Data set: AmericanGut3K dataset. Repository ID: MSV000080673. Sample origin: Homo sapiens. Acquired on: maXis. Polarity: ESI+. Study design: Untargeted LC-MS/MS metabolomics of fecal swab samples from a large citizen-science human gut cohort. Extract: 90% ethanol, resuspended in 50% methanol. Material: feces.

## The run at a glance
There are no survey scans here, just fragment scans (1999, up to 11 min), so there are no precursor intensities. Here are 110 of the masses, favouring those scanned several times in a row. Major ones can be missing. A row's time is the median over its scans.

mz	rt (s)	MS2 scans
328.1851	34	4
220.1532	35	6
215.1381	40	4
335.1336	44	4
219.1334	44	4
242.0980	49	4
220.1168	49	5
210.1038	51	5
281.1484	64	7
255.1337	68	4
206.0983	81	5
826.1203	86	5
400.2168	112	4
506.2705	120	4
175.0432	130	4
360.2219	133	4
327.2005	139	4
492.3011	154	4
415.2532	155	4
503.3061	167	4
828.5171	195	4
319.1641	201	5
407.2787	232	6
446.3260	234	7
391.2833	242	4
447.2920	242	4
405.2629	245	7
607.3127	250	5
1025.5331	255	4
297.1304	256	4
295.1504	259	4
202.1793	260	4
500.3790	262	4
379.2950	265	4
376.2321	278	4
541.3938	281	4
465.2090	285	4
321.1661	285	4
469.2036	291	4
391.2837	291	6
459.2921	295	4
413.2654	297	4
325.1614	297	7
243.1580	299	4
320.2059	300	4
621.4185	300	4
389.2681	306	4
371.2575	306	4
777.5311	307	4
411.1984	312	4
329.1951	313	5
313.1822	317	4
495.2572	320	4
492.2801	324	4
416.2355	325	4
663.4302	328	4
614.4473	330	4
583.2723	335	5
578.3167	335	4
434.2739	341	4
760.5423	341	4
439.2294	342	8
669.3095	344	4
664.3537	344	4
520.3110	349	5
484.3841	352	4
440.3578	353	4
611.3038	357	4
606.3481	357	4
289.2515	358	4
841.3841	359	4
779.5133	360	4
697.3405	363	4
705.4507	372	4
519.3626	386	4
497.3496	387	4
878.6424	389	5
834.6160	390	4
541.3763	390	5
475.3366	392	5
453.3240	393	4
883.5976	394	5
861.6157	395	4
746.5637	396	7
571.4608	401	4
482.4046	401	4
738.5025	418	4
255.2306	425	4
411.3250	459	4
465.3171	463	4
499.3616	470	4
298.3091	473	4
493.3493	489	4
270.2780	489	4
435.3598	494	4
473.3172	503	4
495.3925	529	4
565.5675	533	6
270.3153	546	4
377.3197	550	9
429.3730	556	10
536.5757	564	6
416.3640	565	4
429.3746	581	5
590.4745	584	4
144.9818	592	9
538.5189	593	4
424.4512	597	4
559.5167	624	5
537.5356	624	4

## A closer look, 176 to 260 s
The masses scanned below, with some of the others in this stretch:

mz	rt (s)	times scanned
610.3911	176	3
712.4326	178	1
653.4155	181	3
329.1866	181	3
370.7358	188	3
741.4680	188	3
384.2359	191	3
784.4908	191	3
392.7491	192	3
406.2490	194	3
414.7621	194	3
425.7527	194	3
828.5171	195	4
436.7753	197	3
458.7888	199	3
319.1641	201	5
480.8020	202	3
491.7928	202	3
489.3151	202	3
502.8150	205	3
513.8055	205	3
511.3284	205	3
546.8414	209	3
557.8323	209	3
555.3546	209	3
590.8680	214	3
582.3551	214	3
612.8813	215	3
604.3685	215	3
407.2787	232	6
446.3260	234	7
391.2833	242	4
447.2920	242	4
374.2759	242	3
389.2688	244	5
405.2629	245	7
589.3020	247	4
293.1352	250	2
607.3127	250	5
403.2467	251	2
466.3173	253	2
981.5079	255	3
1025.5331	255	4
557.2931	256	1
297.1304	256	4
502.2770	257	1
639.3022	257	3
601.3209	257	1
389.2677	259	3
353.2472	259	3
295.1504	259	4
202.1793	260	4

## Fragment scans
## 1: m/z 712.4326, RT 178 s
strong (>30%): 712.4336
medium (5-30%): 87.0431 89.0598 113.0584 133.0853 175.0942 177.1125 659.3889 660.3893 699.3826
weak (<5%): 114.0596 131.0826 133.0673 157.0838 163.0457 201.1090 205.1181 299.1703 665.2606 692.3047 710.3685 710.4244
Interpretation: Low-mass fragments fit 133.0853 C6H13O3+, 89.0598 C4H9O2+, 87.0431 C4H7O2+. Often a marker: 133.0853 (polyethylene glycol unit), 89.0598 (polyethylene glycol unit); isomers are possible. Formula: undetermined. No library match.

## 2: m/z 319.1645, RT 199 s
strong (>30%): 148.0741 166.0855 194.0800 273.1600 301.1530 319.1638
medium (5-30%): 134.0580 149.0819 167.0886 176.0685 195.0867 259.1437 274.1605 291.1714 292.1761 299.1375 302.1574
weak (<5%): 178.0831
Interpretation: Likely formula C17H22N2O4 ([M+H]+, ion C17H23N2O4+).
Peaks:
  148.0741 C9H10NO+
  166.0855 C9H12NO2+
  176.0685 C10H10NO2+
  194.0800 C10H12NO3+
  259.1437 C15H19N2O2+ (C2H4O2 lost)
  301.1530 C17H21N2O3+ (H2O lost)
  319.1638 precursor

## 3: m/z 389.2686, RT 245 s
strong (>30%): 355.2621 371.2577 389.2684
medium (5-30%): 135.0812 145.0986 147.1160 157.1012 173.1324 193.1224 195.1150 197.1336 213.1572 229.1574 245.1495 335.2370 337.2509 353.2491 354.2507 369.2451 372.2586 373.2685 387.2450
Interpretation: The ion is C24H37O4+. This scan alone may not settle the call.

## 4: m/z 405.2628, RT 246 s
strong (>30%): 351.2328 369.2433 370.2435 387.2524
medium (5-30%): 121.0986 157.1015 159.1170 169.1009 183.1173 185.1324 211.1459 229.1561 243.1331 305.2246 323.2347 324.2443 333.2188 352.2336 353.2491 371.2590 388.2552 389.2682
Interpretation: The ion is C24H37O5+. This scan alone may not settle the call.

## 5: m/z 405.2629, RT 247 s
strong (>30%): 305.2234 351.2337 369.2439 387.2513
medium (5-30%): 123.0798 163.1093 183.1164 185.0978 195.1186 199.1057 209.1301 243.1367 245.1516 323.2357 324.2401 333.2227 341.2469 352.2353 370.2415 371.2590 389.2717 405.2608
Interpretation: The ion is C24H37O5+. This scan alone may not settle the call.

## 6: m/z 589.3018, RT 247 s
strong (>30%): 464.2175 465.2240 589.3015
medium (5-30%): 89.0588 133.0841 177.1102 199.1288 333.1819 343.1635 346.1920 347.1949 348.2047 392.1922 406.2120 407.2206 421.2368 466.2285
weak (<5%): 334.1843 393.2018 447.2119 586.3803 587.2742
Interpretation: Likely formula C33H40N4O6 ([M+H]+, ion C33H41N4O6+).
Structure candidates for C33H40N4O6 [M+H]+, most likely first:
  CC=C1C(=CC2=NC(=Cc3[nH]c(CC4NC(=O)C(CC)=C4C)c(C)c3CCC(=O)O)C(CCC(=O)O)=C2C)NC(=O)C1C (in silico) (0.13)
  none of these (0.87)
Peaks:
  333.1819 C23H25O2+
  343.1635 C19H23N2O4+
  346.1920 C24H26O2+•
  348.2047 C22H26N3O+
  447.2119 C28H31O5+
  465.2240 C28H33O6+
  589.3015 precursor

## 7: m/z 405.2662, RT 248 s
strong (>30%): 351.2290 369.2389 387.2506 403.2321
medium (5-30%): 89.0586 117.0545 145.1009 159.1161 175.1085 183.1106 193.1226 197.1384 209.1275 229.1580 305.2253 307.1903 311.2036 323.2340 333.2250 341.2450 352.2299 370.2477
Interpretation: Likely formula C24H36O5 ([M+H]+, ion C24H37O5+). Likely class: Steroids and steroid derivatives.
Structure candidates for C24H36O5 [M+H]+, most likely first:
  7beta-hydroxy-3,12-dioxo-5beta-cholan-24-oate, CC(CCC(=O)O)C1CCC2C3C(O)CC4CC(=O)CCC4(C)C3CC(=O)C12C (0.19)
  3alpha-Hydroxy-1,7-dioxo-5beta-cholan-24-oic Acid, CC(CCC(=O)O)C1CCC2C3C(=O)CC4CC(O)CC(=O)C4(C)C3CCC12C (0.05)
  6,7-diketolithocholic acid, CC(CCC(=O)O)C1CCC2C3C(=O)C(=O)C4CC(O)CCC4(C)C3CCC12C (0.05)
  2beta,3beta-Dihydroxy-6-oxo-5alpha-chol-7-en-24-oic acid, CC(CCC(=O)O)C1CCC2C3=CC(=O)C4CC(O)C(O)CC4(C)C3CCC21C (0.03)
  none of these (0.68)
Peaks:
  117.0545 C5H9O3+
  145.1009 C11H13+
  159.1161 C12H15+
  229.1580 C16H21O+
  305.2253 C23H29+
  323.2340 C23H31O+
  341.2450 C23H33O2+ (CH2O2 + H2O lost)
  351.2290 C24H31O2+ (3 H2O lost)
  369.2389 C24H33O3+ (2 H2O lost)
  370.2477 C24H34O3+•
  387.2506 C24H35O4+ (H2O lost)

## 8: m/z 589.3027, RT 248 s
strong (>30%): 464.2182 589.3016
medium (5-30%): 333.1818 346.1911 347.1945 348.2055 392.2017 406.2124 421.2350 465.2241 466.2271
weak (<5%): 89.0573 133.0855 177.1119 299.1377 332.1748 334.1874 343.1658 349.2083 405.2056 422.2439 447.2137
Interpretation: Likely formula C33H40N4O6 ([M+H]+, ion C33H41N4O6+). Likely class: Tetrapyrroles and derivatives.
Structure candidates for C33H40N4O6 [M+H]+, most likely first:
  CC=C1C(=CC2=NC(=Cc3[nH]c(CC4NC(=O)C(CC)=C4C)c(C)c3CCC(=O)O)C(CCC(=O)O)=C2C)NC(=O)C1C (in silico) (0.10)
  none of these (0.90)
Peaks:
  299.1377 C17H19N2O3+
  333.1818 C23H25O2+
  343.1658 C24H23O2+
  348.2055 C22H26N3O+
  422.2439 C30H32NO+
  447.2137 C28H31O5+
  464.2182 C31H30NO3+
  465.2241 C28H33O6+
  589.3016 precursor

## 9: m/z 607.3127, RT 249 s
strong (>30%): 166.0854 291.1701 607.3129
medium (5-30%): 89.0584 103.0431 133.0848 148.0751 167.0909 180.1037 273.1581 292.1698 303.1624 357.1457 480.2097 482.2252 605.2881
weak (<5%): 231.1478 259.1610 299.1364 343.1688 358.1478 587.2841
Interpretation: Likely formula C33H42N4O7 ([M+H]+, ion C33H43N4O7+).
Peaks:
  148.0751 C9H10NO+
  166.0854 C9H12NO2+
  231.1478 C14H19N2O+
  273.1581 C16H21N2O2+
  291.1701 C16H23N2O3+
  299.1364 C17H19N2O3+
  303.1624 C12H23N4O5+
  343.1688 C24H23O2+
  357.1457 C24H21O3+
  480.2097 C26H30N3O6+
  482.2252 C26H32N3O6+
  607.3129 precursor

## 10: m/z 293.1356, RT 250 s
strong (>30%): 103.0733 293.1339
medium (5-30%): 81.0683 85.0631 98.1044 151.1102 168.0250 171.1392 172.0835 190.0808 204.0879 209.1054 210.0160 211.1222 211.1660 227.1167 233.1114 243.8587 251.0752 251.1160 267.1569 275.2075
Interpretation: Best ion formula, uncertain: C14H22NaO5+. This scan alone may not settle the call.

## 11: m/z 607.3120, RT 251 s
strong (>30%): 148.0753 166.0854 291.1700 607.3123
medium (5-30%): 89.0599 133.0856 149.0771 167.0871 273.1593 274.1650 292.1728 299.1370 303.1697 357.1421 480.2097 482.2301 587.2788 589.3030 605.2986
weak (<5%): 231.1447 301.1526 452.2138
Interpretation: Best ion formula, uncertain: C33H43N4O7+. Likely class: Tetrapyrroles and derivatives.
Peaks:
  148.0753 C9H10NO+
  166.0854 C9H12NO2+
  273.1593 C16H21N2O2+
  291.1700 C16H23N2O3+
  299.1370 C17H19N2O3+
  301.1526 C17H21N2O3+
  303.1697 C17H23N2O3+
  357.1421 C19H21N2O5+
  452.2138 C25H30N3O5+
  480.2097 C26H30N3O6+
  482.2301 C31H32NO4+
  607.3123 precursor

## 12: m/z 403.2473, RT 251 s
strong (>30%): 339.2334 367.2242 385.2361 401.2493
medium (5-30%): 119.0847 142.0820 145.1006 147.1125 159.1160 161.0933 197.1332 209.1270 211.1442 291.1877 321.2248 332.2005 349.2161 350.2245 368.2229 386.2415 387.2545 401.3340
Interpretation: The ion is C24H35O5+.

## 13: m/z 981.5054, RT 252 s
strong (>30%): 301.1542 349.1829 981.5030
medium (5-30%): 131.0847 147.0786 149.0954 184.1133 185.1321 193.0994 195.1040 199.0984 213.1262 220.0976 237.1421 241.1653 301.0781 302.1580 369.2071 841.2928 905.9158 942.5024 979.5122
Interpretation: Best ion formula, uncertain: C48H78NaO19+. Another ion of the same compound would help confirm this.
Peaks:
  131.0847 C10H11+
  147.0786 C10H11O+
  149.0954 C10H13O+
  185.1321 C14H17+
  193.0994 C15H13+
  213.1262 C15H17O+
  301.1542 C20H22NaO+
  369.2071 C16H33O9+
  981.5030 precursor

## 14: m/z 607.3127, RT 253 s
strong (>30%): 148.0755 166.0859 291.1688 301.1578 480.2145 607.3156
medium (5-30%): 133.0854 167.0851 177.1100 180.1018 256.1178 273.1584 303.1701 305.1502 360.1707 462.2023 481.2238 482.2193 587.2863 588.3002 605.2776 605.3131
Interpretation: Low-mass fragments fit 133.0854 C6H13O3+. Formula: undetermined. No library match.

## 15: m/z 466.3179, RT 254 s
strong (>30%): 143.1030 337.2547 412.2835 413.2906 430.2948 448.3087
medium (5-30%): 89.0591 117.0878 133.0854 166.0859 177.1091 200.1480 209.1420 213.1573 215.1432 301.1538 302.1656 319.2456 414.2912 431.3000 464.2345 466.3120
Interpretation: Likely formula C26H43NO6 ([M+H]+, ion C26H44NO6+). Likely class: Steroids and steroid derivatives.
Peaks:
  166.0859 C9H12NO2+
  319.2456 C17H35O5+
  337.2547 C17H37O6+
  412.2835 C26H38NO3+ (3 H2O lost)
  413.2906 C26H39NO3+•
  430.2948 C26H40NO4+ (2 H2O lost)
  466.3120 precursor

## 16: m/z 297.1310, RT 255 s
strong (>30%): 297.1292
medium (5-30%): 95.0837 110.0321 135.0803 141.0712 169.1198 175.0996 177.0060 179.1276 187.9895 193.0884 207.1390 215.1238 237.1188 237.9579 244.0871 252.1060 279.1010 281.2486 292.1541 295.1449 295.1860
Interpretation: Best ion formula, uncertain: C13H22NaO6+. This scan alone may not settle the call.

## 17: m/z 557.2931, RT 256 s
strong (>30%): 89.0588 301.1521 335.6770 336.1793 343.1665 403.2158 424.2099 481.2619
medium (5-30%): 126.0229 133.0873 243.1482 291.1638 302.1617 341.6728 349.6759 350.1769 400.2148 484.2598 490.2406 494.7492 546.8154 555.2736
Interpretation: Low-mass fragments fit 89.0588 C4H9O2+. Often a marker: 89.0588 (polyethylene glycol unit); isomers are possible. Formula: undetermined. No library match.

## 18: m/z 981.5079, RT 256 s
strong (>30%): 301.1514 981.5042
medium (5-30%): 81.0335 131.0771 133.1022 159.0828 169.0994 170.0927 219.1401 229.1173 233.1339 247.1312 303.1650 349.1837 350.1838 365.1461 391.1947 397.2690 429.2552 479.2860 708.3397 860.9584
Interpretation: Low-mass fragments fit 169.0994 C13H13+, 81.0335 C5H5O+. Formula: undetermined. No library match.

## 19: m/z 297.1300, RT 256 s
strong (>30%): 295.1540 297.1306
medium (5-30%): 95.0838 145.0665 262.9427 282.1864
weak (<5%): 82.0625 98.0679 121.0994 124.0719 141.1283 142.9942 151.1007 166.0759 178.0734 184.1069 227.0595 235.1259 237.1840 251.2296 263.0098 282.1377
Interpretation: Best ion formula, uncertain: C13H22NaO6+. This scan alone may not settle the call.

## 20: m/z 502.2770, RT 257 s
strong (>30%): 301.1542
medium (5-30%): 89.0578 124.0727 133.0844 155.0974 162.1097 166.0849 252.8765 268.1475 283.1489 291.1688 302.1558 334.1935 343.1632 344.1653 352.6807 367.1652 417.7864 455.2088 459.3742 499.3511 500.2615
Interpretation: Best ion formula, uncertain: C28H40NO7+. This spectrum alone may not be enough to confirm it.

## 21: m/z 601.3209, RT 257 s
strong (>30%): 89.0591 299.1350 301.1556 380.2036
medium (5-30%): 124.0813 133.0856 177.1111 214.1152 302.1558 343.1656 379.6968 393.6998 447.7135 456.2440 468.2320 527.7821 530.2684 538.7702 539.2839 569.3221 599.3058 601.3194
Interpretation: Low-mass fragments fit 133.0856 C6H13O3+, 89.0591 C4H9O2+. Often a marker: 133.0856 (polyethylene glycol unit), 89.0591 (polyethylene glycol unit); isomers are possible. Formula: undetermined. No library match.

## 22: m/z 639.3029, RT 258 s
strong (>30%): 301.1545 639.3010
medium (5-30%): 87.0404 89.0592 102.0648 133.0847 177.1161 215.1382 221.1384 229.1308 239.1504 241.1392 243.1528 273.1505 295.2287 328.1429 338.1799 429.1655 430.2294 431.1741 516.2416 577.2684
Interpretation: Low-mass fragments fit 102.0648 C3H8N3O+, 89.0592 C4H9O2+. Often a marker: 89.0592 (polyethylene glycol unit); isomers are possible. Formula: undetermined. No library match.

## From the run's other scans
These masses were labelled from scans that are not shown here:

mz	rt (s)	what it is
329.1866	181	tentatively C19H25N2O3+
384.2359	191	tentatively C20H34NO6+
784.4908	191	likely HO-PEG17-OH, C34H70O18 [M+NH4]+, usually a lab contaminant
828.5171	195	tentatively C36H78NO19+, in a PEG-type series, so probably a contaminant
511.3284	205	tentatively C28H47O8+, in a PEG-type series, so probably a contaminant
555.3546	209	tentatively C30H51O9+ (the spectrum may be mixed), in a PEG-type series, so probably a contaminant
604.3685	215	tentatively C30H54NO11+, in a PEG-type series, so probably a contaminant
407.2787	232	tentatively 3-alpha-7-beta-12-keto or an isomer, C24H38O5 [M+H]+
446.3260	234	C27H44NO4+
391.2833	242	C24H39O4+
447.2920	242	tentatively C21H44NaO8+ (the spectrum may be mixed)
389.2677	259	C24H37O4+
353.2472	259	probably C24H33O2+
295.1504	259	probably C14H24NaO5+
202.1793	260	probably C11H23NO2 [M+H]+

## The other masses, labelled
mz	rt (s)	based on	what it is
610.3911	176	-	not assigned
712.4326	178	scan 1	not assigned
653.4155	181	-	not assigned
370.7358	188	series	likely a PEG-type polymer or detergent, one of a series 44.026 Da apart in neutral mass
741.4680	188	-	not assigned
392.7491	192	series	likely a PEG-type polymer or detergent, one of a series 44.026 Da apart in neutral mass
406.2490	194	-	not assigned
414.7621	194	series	likely a PEG-type polymer or detergent, one of a series 44.026 Da apart in neutral mass
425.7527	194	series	likely a PEG-type polymer or detergent, one of a series 44.026 Da apart in neutral mass
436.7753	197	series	likely a PEG-type polymer or detergent, one of a series 44.026 Da apart in neutral mass
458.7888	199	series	likely a PEG-type polymer or detergent, one of a series 44.026 Da apart in neutral mass
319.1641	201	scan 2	probably C17H22N2O4 [M+H]+
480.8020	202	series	likely a PEG-type polymer or detergent, one of a series 44.026 Da apart in neutral mass
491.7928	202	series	likely a PEG-type polymer or detergent, one of a series 44.026 Da apart in neutral mass
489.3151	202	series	likely a PEG-type polymer or detergent, one of a series 44.026 Da apart in neutral mass
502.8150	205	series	likely a PEG-type polymer or detergent, one of a series 44.026 Da apart in neutral mass
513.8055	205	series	likely a PEG-type polymer or detergent, one of a series 44.026 Da apart in neutral mass
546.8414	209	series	likely a PEG-type polymer or detergent, one of a series 44.026 Da apart in neutral mass
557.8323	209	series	likely a PEG-type polymer or detergent, one of a series 44.026 Da apart in neutral mass
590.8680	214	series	likely a PEG-type polymer or detergent, one of a series 44.026 Da apart in neutral mass
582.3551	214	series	likely a PEG-type polymer or detergent, one of a series 44.026 Da apart in neutral mass
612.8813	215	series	likely a PEG-type polymer or detergent, one of a series 44.026 Da apart in neutral mass
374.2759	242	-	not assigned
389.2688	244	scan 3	probably C24H37O4+
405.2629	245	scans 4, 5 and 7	probably C24H36O5 [M+H]+
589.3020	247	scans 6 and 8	probably C33H40N4O6 [M+H]+
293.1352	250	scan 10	tentatively C14H22NaO5+
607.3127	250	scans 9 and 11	probably C33H42N4O7 [M+H]+
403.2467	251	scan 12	probably C24H35O5+
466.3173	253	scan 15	probably C26H43NO6 [M+H]+
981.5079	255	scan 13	tentatively C48H78NaO19+
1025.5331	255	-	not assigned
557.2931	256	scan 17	not assigned
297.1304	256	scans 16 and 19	tentatively C13H22NaO6+
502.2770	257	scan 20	tentatively C28H40NO7+
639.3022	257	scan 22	not assigned
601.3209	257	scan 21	not assigned